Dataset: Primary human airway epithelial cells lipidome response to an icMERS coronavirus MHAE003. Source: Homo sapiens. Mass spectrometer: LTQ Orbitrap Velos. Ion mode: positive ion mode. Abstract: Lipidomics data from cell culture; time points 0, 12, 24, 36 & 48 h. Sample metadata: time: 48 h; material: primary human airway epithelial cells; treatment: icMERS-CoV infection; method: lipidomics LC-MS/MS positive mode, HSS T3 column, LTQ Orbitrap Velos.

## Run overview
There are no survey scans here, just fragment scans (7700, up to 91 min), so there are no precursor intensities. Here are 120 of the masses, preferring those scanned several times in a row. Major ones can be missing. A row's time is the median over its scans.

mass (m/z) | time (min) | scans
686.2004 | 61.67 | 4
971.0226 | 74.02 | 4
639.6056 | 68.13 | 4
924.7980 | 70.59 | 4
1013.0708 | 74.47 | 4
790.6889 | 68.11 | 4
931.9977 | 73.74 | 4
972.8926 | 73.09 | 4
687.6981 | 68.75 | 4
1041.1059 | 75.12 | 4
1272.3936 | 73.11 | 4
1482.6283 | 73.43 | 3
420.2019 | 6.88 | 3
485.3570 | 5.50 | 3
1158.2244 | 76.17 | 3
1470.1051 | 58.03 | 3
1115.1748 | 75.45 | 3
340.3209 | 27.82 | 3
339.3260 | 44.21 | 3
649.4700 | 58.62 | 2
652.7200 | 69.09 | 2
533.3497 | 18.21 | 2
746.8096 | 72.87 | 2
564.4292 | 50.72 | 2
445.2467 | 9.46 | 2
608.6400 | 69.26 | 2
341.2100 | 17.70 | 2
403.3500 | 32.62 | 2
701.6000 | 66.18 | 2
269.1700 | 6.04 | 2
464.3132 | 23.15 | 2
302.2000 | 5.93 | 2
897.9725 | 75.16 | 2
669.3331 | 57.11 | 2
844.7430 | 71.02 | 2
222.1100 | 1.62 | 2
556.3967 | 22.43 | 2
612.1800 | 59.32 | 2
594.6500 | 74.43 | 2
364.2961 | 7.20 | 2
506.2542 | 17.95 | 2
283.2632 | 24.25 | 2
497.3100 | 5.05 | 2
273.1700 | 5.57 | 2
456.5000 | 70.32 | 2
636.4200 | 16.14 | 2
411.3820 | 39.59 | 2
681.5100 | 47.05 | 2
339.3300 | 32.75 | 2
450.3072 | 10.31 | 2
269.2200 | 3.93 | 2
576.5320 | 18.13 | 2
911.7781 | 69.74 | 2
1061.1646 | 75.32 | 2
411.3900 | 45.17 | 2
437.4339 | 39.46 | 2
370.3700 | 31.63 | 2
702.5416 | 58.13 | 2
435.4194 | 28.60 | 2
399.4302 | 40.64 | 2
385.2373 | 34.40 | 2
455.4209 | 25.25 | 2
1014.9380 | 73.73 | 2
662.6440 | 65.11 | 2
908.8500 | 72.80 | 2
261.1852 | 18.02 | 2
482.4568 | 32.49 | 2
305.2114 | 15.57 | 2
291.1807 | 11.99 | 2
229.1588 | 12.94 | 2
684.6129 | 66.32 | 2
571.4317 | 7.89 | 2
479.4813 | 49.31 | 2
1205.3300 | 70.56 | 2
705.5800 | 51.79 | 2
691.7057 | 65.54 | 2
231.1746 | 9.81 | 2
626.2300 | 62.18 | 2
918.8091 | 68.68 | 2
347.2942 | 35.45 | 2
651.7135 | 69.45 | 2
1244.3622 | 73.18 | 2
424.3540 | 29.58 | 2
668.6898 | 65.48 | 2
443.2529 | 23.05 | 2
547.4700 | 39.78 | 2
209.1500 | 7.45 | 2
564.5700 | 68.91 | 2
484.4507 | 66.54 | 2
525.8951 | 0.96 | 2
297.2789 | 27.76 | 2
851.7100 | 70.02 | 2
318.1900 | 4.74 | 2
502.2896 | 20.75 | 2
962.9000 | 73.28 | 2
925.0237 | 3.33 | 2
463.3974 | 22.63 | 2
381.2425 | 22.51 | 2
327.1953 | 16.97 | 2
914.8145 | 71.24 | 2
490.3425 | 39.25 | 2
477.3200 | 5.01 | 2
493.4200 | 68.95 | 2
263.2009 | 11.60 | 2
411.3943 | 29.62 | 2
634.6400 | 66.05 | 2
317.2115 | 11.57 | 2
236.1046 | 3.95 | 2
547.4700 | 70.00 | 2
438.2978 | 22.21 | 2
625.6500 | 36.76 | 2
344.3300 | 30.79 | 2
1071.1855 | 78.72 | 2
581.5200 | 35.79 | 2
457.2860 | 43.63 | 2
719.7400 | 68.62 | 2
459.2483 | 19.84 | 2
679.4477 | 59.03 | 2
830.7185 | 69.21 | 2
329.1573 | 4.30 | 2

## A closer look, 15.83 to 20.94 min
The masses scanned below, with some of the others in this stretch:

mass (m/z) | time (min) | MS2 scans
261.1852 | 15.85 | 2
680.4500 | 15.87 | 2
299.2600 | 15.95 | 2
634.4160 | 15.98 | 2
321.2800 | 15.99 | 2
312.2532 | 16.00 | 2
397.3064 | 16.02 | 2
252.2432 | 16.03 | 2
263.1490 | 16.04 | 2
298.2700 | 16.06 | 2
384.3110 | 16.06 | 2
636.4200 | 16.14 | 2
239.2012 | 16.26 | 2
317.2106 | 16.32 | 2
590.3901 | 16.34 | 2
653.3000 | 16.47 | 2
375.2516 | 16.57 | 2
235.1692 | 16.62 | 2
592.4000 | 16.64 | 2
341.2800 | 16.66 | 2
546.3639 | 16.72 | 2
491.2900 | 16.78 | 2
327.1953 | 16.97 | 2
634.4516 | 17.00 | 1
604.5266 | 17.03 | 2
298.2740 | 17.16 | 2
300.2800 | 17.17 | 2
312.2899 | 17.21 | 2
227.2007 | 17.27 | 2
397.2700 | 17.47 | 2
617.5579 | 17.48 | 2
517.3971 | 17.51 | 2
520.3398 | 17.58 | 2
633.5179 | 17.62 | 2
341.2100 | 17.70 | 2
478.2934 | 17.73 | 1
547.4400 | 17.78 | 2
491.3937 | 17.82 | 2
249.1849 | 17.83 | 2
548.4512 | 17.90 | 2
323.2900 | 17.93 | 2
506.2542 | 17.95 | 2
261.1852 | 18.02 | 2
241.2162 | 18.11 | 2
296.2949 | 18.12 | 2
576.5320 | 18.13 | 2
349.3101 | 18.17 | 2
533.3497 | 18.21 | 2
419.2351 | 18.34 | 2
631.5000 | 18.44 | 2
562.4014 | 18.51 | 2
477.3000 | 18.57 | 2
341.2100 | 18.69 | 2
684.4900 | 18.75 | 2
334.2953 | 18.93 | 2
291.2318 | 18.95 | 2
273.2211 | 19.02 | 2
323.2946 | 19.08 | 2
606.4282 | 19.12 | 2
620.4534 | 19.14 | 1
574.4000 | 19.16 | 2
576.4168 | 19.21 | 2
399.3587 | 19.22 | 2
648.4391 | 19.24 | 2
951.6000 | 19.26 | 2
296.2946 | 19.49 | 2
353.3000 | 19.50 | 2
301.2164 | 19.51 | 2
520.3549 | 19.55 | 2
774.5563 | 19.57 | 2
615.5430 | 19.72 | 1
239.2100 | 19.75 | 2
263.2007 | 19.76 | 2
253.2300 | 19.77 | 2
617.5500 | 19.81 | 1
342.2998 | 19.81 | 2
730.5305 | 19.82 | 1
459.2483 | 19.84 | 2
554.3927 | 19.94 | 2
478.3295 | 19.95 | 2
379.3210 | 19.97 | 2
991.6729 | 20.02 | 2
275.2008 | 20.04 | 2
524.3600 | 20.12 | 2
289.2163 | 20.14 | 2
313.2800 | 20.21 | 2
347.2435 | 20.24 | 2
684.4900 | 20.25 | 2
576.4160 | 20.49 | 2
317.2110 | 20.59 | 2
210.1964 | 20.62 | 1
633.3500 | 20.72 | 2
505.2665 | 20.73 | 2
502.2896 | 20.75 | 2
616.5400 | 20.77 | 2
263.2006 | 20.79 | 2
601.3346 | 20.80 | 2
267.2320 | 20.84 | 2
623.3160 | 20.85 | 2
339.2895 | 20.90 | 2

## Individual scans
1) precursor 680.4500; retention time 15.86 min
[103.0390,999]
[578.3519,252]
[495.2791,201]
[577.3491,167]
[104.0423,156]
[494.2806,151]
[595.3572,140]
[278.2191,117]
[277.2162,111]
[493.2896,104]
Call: Tentative composition C34H64NO12+. What was isolated is the M+2 isotope of that ion. (p = 0.57)

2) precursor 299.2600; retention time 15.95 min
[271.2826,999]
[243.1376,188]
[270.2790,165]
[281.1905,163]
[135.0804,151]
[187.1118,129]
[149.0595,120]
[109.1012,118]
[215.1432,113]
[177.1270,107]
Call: By mass alone: 109.1012 C8H13+.

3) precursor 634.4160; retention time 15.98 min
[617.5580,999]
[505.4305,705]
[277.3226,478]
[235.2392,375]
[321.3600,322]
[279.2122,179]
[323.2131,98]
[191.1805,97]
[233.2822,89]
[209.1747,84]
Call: Ion formula C32H60NO11+; adduct and structure open. A better scan would help confirm this. Some main peaks are unassigned, so the spectrum may be mixed.

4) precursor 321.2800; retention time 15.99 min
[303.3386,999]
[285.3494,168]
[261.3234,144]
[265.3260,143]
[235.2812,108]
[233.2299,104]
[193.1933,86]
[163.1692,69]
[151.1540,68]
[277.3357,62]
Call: Ion formula C21H37O2+; adduct and structure open. A better scan would help confirm this. Some main peaks are unassigned, so the spectrum may be mixed.

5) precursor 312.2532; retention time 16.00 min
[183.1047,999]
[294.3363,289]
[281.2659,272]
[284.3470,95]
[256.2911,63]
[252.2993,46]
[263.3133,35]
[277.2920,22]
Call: Tentative composition C18H34NO3+. A better scan would help confirm this. Some main peaks are unassigned, so the spectrum may be mixed.

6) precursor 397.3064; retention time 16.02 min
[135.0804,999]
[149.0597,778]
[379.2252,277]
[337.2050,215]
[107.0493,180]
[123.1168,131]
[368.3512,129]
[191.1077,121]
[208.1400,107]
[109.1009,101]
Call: By mass alone: 123.1168 C9H15+, 109.1009 C8H13+.

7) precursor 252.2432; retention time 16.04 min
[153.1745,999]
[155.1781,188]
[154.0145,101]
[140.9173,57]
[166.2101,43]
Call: Ion formula C15H30N3+; adduct and structure open. A better scan would help confirm this. Some main peaks are unassigned, so the spectrum may be mixed.

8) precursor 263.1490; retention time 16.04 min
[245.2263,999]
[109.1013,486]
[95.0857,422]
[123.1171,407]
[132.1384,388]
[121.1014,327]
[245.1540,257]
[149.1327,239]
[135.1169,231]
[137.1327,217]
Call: By mass alone: 132.1384 C7H18NO+, 123.1171 C9H15+, 109.1013 C8H13+, 95.0857 C7H11+.

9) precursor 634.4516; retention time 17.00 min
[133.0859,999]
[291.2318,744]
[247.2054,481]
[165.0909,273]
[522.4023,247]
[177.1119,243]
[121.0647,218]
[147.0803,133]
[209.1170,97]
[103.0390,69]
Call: Ion formula C33H64NO10+; adduct and structure open. (p = 1.00). Likely class: Phenol ethers.
Fragment ions: 103.0390 = C4H7O3+; 121.0647 = C8H9O+; 133.0859 = C6H13O3+; 147.0803 = C10H11O+; 165.0909 = C10H13O2+; 177.1119 = C8H17O4+; 209.1170 = C12H17O3+; 247.2054 = C17H27O+; 291.2318 = C19H31O2+; 522.4023 = C27H56NO8+ (loss of C6H8O2)

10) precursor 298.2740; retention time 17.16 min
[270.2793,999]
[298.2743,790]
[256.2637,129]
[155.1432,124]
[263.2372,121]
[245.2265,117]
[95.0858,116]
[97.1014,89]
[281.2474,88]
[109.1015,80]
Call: Ion formula C18H36NO2+; adduct and structure open. (p = 0.99).
Fragment ions: 95.0858 = C7H11+; 97.1014 = C7H13+; 109.1015 = C8H13+ (loss of C10H23NO2); 155.1432 = C10H19O+ (loss of C8H17NO); 245.2265 = C18H29+ (loss of 2 H2O + NH3); 256.2637 = C16H34NO+ (loss of C2H2O); 263.2372 = C18H31O+ (loss of H2O + NH3); 270.2793 = C17H36NO+ (loss of CO); 281.2474 = C18H33O2+ (loss of NH3); 298.2743 = precursor

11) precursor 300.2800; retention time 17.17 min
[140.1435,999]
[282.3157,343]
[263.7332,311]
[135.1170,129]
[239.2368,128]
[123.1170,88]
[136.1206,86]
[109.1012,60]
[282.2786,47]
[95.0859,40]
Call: Tentative composition C18H36NO2+. What was isolated is the M+2 isotope of that ion. (p = 0.59)

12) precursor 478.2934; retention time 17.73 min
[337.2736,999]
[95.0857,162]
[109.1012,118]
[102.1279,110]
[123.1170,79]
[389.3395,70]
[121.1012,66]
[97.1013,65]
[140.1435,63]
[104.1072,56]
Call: Lipid: LPE 18:2 (C23H44NO7P, [M+H]+). The chain is known only by its carbons and double bonds.
Fragment ions: 95.0857 = C7H11+; 97.1013 = C7H13+; 102.1279 = C6H16N+; 109.1012 = C8H13+; 121.1012 = C9H13+; 123.1170 = C9H15+; 140.1435 = C9H18N+; 337.2736 = C21H37O3+ (loss of C2H8NO4P)

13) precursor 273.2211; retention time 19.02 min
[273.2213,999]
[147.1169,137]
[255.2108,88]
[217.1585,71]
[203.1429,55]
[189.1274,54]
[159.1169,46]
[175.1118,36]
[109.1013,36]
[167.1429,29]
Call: Ion formula C19H29O+; adduct and structure open. (p = 1.00).
Fragment ions: 109.1013 = C8H13+ (loss of C11H16O); 147.1169 = C11H15+ (loss of C8H14O); 159.1169 = C12H15+ (loss of C7H14O); 167.1429 = C11H19O+ (loss of C8H10); 175.1118 = C12H15O+ (loss of C7H14); 189.1274 = C13H17O+ (loss of C6H12); 203.1429 = C14H19O+ (loss of C5H10); 217.1585 = C15H21O+ (loss of C4H8); 255.2108 = C19H27+ (loss of H2O); 273.2213 = precursor

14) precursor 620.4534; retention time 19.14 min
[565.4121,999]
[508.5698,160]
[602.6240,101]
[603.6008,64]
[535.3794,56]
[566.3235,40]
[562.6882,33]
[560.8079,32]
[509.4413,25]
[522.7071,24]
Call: Candidate ion formulas, none certain: C36H62NO7+, score 0.09.

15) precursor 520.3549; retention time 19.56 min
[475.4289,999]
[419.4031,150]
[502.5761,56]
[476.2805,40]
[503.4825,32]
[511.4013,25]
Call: Tentative composition C30H51NO4P+. A better scan would help confirm this. Some main peaks are unassigned, so the spectrum may be mixed.

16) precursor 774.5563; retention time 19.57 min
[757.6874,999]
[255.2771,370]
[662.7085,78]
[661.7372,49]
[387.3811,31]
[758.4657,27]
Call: Ion formula C38H80NO14+; adduct and structure open. A better scan would help confirm this. Some main peaks are unassigned, so the spectrum may be mixed.

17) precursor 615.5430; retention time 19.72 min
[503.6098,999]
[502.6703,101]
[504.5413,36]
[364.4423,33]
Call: Reads as inorganic or metal-containing ion. (p = 0.80)

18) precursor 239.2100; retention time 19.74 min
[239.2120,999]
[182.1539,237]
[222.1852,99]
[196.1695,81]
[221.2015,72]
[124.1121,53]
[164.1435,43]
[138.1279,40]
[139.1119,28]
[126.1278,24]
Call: Ion C14H27N2O+, likely [M+H]+ of C14H26N2O; structure open. (p = 0.71).
Fragment ions: 124.1121 = C8H14N+ (loss of C6H13NO); 126.1278 = C8H16N+ (loss of C6H11NO); 138.1279 = C9H16N+ (loss of C5H11NO); 139.1119 = C9H15O+ (loss of C5H12N2); 164.1435 = C11H18N+ (loss of C3H9NO); 182.1539 = C11H20NO+ (loss of C3H7N); 196.1695 = C12H22NO+ (loss of C2H5N); 221.2015 = C14H25N2+ (loss of H2O); 222.1852 = C14H24NO+ (loss of NH3); 239.2120 = precursor

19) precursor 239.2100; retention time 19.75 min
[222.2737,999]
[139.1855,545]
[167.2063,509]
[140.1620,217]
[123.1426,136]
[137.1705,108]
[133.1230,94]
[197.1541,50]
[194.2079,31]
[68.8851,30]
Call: Ion formula C14H27N2O+; adduct and structure open. A better scan would help confirm this. Some main peaks are unassigned, so the spectrum may be mixed.

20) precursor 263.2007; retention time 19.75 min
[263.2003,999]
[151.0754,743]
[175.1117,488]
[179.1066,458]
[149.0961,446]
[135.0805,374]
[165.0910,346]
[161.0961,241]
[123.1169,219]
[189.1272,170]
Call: Ion formula C17H27O2+; adduct and structure open. (p = 0.99).
Fragment ions: 123.1169 = C9H15+ (loss of C8H12O2); 135.0805 = C9H11O+ (loss of C8H16O); 149.0961 = C10H13O+ (loss of C7H14O); 151.0754 = C9H11O2+ (loss of C8H16); 161.0961 = C11H13O+ (loss of C6H14O); 165.0910 = C10H13O2+ (loss of C7H14); 175.1117 = C12H15O+ (loss of C5H12O); 179.1066 = C11H15O2+ (loss of C6H12); 189.1272 = C13H17O+ (loss of C4H10O); 263.2003 = precursor

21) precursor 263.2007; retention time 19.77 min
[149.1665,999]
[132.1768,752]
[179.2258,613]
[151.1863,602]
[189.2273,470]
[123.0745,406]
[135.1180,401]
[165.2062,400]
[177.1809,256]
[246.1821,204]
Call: Ion formula C17H27O2+; adduct and structure open. A better scan would help confirm this. Some main peaks are unassigned, so the spectrum may be mixed.

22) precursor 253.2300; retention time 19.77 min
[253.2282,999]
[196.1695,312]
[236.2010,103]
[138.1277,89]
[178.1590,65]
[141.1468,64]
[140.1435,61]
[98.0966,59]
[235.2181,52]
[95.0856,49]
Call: Ion C15H29N2O+, likely [M+H]+ of C15H28N2O; structure open. (p = 0.73).
Fragment ions: 95.0856 = C7H11+ (loss of C8H18N2O); 98.0966 = C6H12N+ (loss of C9H17NO); 138.1277 = C9H16N+ (loss of C6H13NO); 140.1435 = C9H18N+ (loss of C6H11NO); 178.1590 = C12H20N+ (loss of C3H9NO); 196.1695 = C12H22NO+ (loss of C3H7N); 235.2181 = C15H27N2+ (loss of H2O); 236.2010 = C15H26NO+ (loss of NH3); 253.2282 = precursor

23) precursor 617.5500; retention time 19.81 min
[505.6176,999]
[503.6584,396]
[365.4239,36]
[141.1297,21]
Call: Reads as inorganic or metal-containing ion. A better scan would help confirm this. (p = 0.78)

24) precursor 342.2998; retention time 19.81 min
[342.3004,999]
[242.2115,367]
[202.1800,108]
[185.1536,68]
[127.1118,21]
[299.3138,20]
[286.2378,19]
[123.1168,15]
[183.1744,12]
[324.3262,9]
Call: Ion C20H40NO3+, likely [M+H]+ of C20H39NO3; structure open. (p = 0.96).
Ranked candidates for C20H39NO3 [M+H]+: 0.15 CCCCCCCCC(=O)OCCN1C(C)(C)CC(O)CC1(C)C (in silico); 0.85 none of these
Fragment ions: 123.1168 = C9H15+; 127.1118 = C8H15O+; 185.1536 = C11H21O2+ (loss of C9H19NO); 202.1800 = C11H24NO2+ (loss of C9H16O); 242.2115 = C14H28NO2+ (loss of C6H12O); 286.2378 = C16H32NO3+ (loss of C4H8); 342.3004 = precursor

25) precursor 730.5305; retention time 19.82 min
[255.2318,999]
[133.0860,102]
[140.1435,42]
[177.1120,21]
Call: Likely CCCCCCCCCCCCCC(=O)OCCOCCOCCOCCOCCOCCOCCOCCOCCOCCOCCO or a close isomer (C36H72O13, [M+NH4]+). (p = 0.76). Likely class: Fatty Acyls.
Fragment ions: 133.0860 = C6H13O3+; 255.2318 = C16H31O2+

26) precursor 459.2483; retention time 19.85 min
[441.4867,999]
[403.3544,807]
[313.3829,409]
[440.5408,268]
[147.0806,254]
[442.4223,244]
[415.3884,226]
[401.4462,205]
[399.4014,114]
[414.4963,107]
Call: Tentative composition C21H41NaO7P+. A better scan would help confirm this.

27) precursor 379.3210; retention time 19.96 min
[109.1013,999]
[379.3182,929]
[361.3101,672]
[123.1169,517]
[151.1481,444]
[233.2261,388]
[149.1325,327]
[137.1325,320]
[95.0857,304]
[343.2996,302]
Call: Ion formula C24H43O3+; adduct and structure open. (p = 0.98).
Fragment ions: 95.0857 = C7H11+; 109.1013 = C8H13+; 123.1169 = C9H15+; 137.1325 = C10H17+; 149.1325 = C11H17+; 151.1481 = C11H19+; 233.2261 = C17H29+ (loss of C7H14O3); 343.2996 = C24H39O+ (loss of 2 H2O); 361.3101 = C24H41O2+ (loss of H2O); 379.3182 = precursor

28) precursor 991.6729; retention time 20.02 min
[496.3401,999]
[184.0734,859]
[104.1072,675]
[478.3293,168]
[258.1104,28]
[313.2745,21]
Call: Ion formula C48H101N2O14P2+; adduct and structure open. (p = 0.99).
Fragment ions: 104.1072 = C5H14NO+; 184.0734 = C5H15NO4P+

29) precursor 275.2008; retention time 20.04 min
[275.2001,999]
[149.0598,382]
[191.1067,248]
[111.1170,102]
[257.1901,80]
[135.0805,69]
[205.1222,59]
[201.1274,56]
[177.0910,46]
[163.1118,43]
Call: Ion formula C18H27O2+; adduct and structure open. (p = 0.99).
Fragment ions: 111.1170 = C8H15+ (loss of C10H12O2); 135.0805 = C9H11O+ (loss of C9H16O); 149.0598 = C9H9O2+ (loss of C9H18); 163.1118 = C11H15O+ (loss of C7H12O); 177.0910 = C11H13O2+ (loss of C7H14); 191.1067 = C12H15O2+ (loss of C6H12); 201.1274 = C14H17O+ (loss of C4H10O); 205.1222 = C13H17O2+ (loss of C5H10); 257.1901 = C18H25O+ (loss of H2O); 275.2001 = precursor

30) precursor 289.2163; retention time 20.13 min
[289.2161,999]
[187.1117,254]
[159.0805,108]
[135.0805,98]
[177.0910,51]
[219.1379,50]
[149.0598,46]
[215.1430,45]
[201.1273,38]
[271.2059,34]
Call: Ion formula C19H29O2+; adduct and structure open. (p = 0.98).
Fragment ions: 135.0805 = C9H11O+ (loss of C10H18O); 149.0598 = C9H9O2+ (loss of C10H20); 159.0805 = C11H11O+ (loss of C8H18O); 177.0910 = C11H13O2+ (loss of C8H16); 187.1117 = C13H15O+ (loss of C6H14O); 201.1273 = C14H17O+ (loss of C5H12O); 215.1430 = C15H19O+ (loss of C4H10O); 219.1379 = C14H19O2+ (loss of C5H10); 271.2059 = C19H27O+ (loss of H2O); 289.2161 = precursor

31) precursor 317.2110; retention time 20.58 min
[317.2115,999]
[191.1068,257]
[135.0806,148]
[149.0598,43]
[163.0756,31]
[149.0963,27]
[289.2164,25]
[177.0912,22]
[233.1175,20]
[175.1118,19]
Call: Ion formula C20H29O3+; adduct and structure open. (p = 0.99).
Fragment ions: 135.0806 = C9H11O+ (loss of C11H18O2); 149.0598 = C9H9O2+ (loss of C11H20O); 149.0963 = C10H13O+ (loss of C10H16O2); 163.0756 = C10H11O2+ (loss of C10H18O); 175.1118 = C12H15O+ (loss of C8H14O2); 177.0912 = C11H13O2+ (loss of C9H16O); 191.1068 = C12H15O2+ (loss of C8H14O); 233.1175 = C14H17O3+ (loss of C6H12); 289.2164 = C19H29O2+ (loss of CO); 317.2115 = precursor

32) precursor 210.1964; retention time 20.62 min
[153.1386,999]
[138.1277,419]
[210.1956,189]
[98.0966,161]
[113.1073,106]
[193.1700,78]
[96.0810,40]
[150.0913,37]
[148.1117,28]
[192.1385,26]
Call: Ion C12H24N3+, likely [M+H]+ of C12H23N3; structure open. (p = 0.85).
Fragment ions: 98.0966 = C6H12N+ (loss of C6H12N2); 113.1073 = C6H13N2+ (loss of C6H11N); 138.1277 = C9H16N+ (loss of C3H8N2); 153.1386 = C9H17N2+ (loss of C3H7N); 193.1700 = C12H21N2+ (loss of NH3); 210.1956 = precursor

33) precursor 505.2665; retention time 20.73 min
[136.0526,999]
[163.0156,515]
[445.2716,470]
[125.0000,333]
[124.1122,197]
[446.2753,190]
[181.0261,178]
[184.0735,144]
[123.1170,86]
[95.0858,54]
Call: By mass alone: 124.1122 C8H14N+, 123.1170 C9H15+, 95.0858 C7H11+.

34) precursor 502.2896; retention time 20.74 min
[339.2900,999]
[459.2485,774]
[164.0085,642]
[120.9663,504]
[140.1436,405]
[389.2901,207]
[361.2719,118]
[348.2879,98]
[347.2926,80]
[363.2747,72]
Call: Ion C23H46NNaO7P+, likely [M+Na]+ of C23H46NO7P; structure open. (p = 0.96).
Fragment ions: 140.1436 = C9H18N+; 164.0085 = C2H8NNaO4P+; 339.2900 = C21H39O3+ (loss of C2H7NNaO4P); 347.2926 = C21H40NaO2+ (loss of C2H6NO5P); 361.2719 = C21H38NaO3+ (loss of C2H8NO4P); 459.2485 = C21H41NaO7P+ (loss of C2H5N)

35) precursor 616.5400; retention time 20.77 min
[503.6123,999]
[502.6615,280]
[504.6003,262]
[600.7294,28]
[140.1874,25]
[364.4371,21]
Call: Reads as inorganic or metal-containing ion. A better scan would help confirm this. (p = 0.78)

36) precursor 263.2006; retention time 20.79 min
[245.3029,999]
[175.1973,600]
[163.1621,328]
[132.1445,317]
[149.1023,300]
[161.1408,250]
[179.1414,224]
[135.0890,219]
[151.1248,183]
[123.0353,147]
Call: Ion formula C17H27O2+; adduct and structure open. A better scan would help confirm this. Some main peaks are unassigned, so the spectrum may be mixed.

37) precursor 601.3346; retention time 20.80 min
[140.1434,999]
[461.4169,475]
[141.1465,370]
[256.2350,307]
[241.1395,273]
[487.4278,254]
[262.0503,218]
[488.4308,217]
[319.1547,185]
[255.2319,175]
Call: Ion formula C27H54O12P+; adduct and structure open. Another ion of the same compound would help confirm this.

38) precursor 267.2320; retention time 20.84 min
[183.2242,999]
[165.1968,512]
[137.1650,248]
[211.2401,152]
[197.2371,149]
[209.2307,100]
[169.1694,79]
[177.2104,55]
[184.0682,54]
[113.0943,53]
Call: Ion formula C17H31O2+; adduct and structure open. A better scan would help confirm this. Some main peaks are unassigned, so the spectrum may be mixed.

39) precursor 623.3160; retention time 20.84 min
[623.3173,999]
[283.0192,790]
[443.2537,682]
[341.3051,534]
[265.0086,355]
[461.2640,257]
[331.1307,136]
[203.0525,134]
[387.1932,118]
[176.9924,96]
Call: Likely the lipid LPI 18:0 (C27H53O12P, [M+Na]+). (p = 0.74).
Fragment ions: 176.9924 = C3H7NaO5P+; 203.0525 = C6H12NaO6+; 265.0086 = C6H11NaO8P+; 283.0192 = C6H13NaO9P+; 341.3051 = C21H41O3+; 387.1932 = C17H33NaO6P+; 443.2537 = C21H41NaO6P+ (loss of C6H12O6); 461.2640 = C21H43NaO7P+ (loss of C6H10O5); 623.3173 = precursor

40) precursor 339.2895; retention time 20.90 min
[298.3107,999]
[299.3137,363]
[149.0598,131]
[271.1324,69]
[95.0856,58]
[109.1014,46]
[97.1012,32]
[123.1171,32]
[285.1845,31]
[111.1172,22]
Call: Ion formula C21H39O3+; adduct and structure open. A better scan would help confirm this. Some main peaks are unassigned, so the spectrum may be mixed.

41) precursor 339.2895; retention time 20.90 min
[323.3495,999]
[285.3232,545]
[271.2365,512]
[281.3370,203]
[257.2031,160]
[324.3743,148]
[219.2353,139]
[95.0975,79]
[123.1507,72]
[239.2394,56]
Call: Ion formula C21H39O3+; adduct and structure open. A better scan would help confirm this. Some main peaks are unassigned, so the spectrum may be mixed.

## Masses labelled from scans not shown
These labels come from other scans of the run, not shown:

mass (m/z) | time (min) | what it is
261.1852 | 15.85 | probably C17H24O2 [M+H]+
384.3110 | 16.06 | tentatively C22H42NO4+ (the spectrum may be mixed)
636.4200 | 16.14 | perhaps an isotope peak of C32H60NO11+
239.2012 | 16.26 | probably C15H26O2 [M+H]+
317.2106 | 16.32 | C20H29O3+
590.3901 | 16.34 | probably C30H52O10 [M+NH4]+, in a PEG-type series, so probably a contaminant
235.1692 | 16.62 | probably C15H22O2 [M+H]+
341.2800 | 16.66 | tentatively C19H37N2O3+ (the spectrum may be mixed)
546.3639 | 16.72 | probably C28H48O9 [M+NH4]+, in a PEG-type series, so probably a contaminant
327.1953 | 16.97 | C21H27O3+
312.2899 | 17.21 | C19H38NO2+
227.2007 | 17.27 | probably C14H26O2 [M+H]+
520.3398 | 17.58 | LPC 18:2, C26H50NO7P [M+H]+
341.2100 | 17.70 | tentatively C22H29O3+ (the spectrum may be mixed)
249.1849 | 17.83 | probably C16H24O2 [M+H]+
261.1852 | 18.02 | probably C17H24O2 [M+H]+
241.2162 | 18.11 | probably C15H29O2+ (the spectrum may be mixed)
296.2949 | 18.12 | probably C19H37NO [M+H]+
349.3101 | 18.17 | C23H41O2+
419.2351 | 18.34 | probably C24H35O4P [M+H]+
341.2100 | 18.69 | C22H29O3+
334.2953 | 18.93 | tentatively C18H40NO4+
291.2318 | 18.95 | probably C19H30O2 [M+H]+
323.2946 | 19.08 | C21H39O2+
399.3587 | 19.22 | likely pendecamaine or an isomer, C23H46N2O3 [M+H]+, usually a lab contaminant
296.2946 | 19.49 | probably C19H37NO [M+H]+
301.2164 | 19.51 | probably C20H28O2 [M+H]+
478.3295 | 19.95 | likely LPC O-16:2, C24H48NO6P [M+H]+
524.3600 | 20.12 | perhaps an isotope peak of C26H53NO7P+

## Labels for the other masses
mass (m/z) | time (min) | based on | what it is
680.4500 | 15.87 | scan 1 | perhaps an isotope peak of C34H64NO12+
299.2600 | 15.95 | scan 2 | unknown
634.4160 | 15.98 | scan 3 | probably C32H60NO11+ (the spectrum may be mixed), in a PEG-type series, so probably a contaminant
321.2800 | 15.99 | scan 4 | probably C21H37O2+ (the spectrum may be mixed)
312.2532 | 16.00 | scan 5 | tentatively C18H34NO3+ (the spectrum may be mixed)
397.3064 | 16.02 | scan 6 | unknown
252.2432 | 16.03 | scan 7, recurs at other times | probably C15H30N3+ (the spectrum may be mixed) (perhaps background, or a peak's tail)
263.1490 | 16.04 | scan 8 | unknown
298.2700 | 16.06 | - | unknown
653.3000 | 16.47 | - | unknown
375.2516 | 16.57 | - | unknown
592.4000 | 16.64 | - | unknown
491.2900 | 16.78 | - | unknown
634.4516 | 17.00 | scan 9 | C33H64NO10+
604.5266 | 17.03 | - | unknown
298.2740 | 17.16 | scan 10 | C18H36NO2+
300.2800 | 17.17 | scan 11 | perhaps an isotope peak of C18H36NO2+
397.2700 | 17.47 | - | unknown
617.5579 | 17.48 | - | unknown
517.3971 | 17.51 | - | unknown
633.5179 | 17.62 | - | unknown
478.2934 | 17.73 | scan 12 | LPE 18:2, C23H44NO7P [M+H]+
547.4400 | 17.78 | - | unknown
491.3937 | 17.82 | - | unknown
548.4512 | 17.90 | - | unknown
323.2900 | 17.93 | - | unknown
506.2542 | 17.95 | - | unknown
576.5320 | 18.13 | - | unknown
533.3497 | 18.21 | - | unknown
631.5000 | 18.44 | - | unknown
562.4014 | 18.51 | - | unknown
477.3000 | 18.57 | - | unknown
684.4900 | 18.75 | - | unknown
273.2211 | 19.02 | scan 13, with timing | probably [M+H-H2O]+ of the molecule that gives 291.2318 (C19H30O2)
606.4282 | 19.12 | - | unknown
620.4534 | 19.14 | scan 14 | unknown
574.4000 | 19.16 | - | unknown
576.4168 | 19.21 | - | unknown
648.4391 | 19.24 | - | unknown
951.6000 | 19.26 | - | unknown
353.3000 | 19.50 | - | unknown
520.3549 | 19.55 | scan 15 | tentatively C30H51NO4P+ (the spectrum may be mixed)
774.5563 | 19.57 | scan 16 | probably C38H80NO14+ (the spectrum may be mixed)
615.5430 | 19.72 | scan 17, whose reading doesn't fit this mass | unknown
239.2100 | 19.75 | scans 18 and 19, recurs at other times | probably C14H26N2O [M+H]+ (perhaps background, or a peak's tail)
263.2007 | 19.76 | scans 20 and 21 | C17H27O2+
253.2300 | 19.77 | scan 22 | probably C15H28N2O [M+H]+
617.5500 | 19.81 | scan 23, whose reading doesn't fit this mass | unknown
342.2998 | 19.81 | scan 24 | probably C20H39NO3 [M+H]+
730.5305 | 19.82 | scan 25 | likely CCCCCCCCCCCCCC(=O)OCCOCCOCCOCCOCCOCCOCCOCCOCCOCCOCCO or an isomer, C36H72O13 [M+NH4]+, usually a lab contaminant
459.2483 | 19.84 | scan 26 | tentatively C21H41NaO7P+
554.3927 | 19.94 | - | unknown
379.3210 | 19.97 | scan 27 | C24H43O3+
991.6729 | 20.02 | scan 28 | C48H101N2O14P2+
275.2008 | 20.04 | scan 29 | C18H27O2+
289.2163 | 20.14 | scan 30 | C19H29O2+
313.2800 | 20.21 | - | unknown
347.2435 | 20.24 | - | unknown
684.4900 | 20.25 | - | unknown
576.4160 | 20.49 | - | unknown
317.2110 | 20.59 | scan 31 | C20H29O3+
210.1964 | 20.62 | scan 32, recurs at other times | probably C12H23N3 [M+H]+ (perhaps background, or a peak's tail)
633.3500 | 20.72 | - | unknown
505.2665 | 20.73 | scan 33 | unknown
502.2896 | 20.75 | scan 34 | probably C23H46NO7P [M+Na]+
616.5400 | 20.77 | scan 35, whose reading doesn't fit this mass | unknown
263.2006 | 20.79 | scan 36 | probably C17H27O2+ (the spectrum may be mixed)
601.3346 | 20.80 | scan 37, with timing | probably [M+H]+ of the molecule that gives 623.3160 (likely LPI 18:0)
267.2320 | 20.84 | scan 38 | probably C17H31O2+ (the spectrum may be mixed)
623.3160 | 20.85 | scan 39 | likely LPI 18:0, C27H53O12P [M+Na]+
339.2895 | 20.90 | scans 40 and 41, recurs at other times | probably C21H39O3+ (the spectrum may be mixed) (perhaps background, or a peak's tail)

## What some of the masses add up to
- At 18.95 min, 2 masses probably come from one molecule, C19H30O2: 291.2318 [M+H]+ and 273.2211 [M+H-H2O]+.
- At 20.85 min, 2 masses probably come from one molecule, likely LPI 18:0 (C27H53O12P): 623.3160 [M+Na]+ and 601.3346 [M+H]+.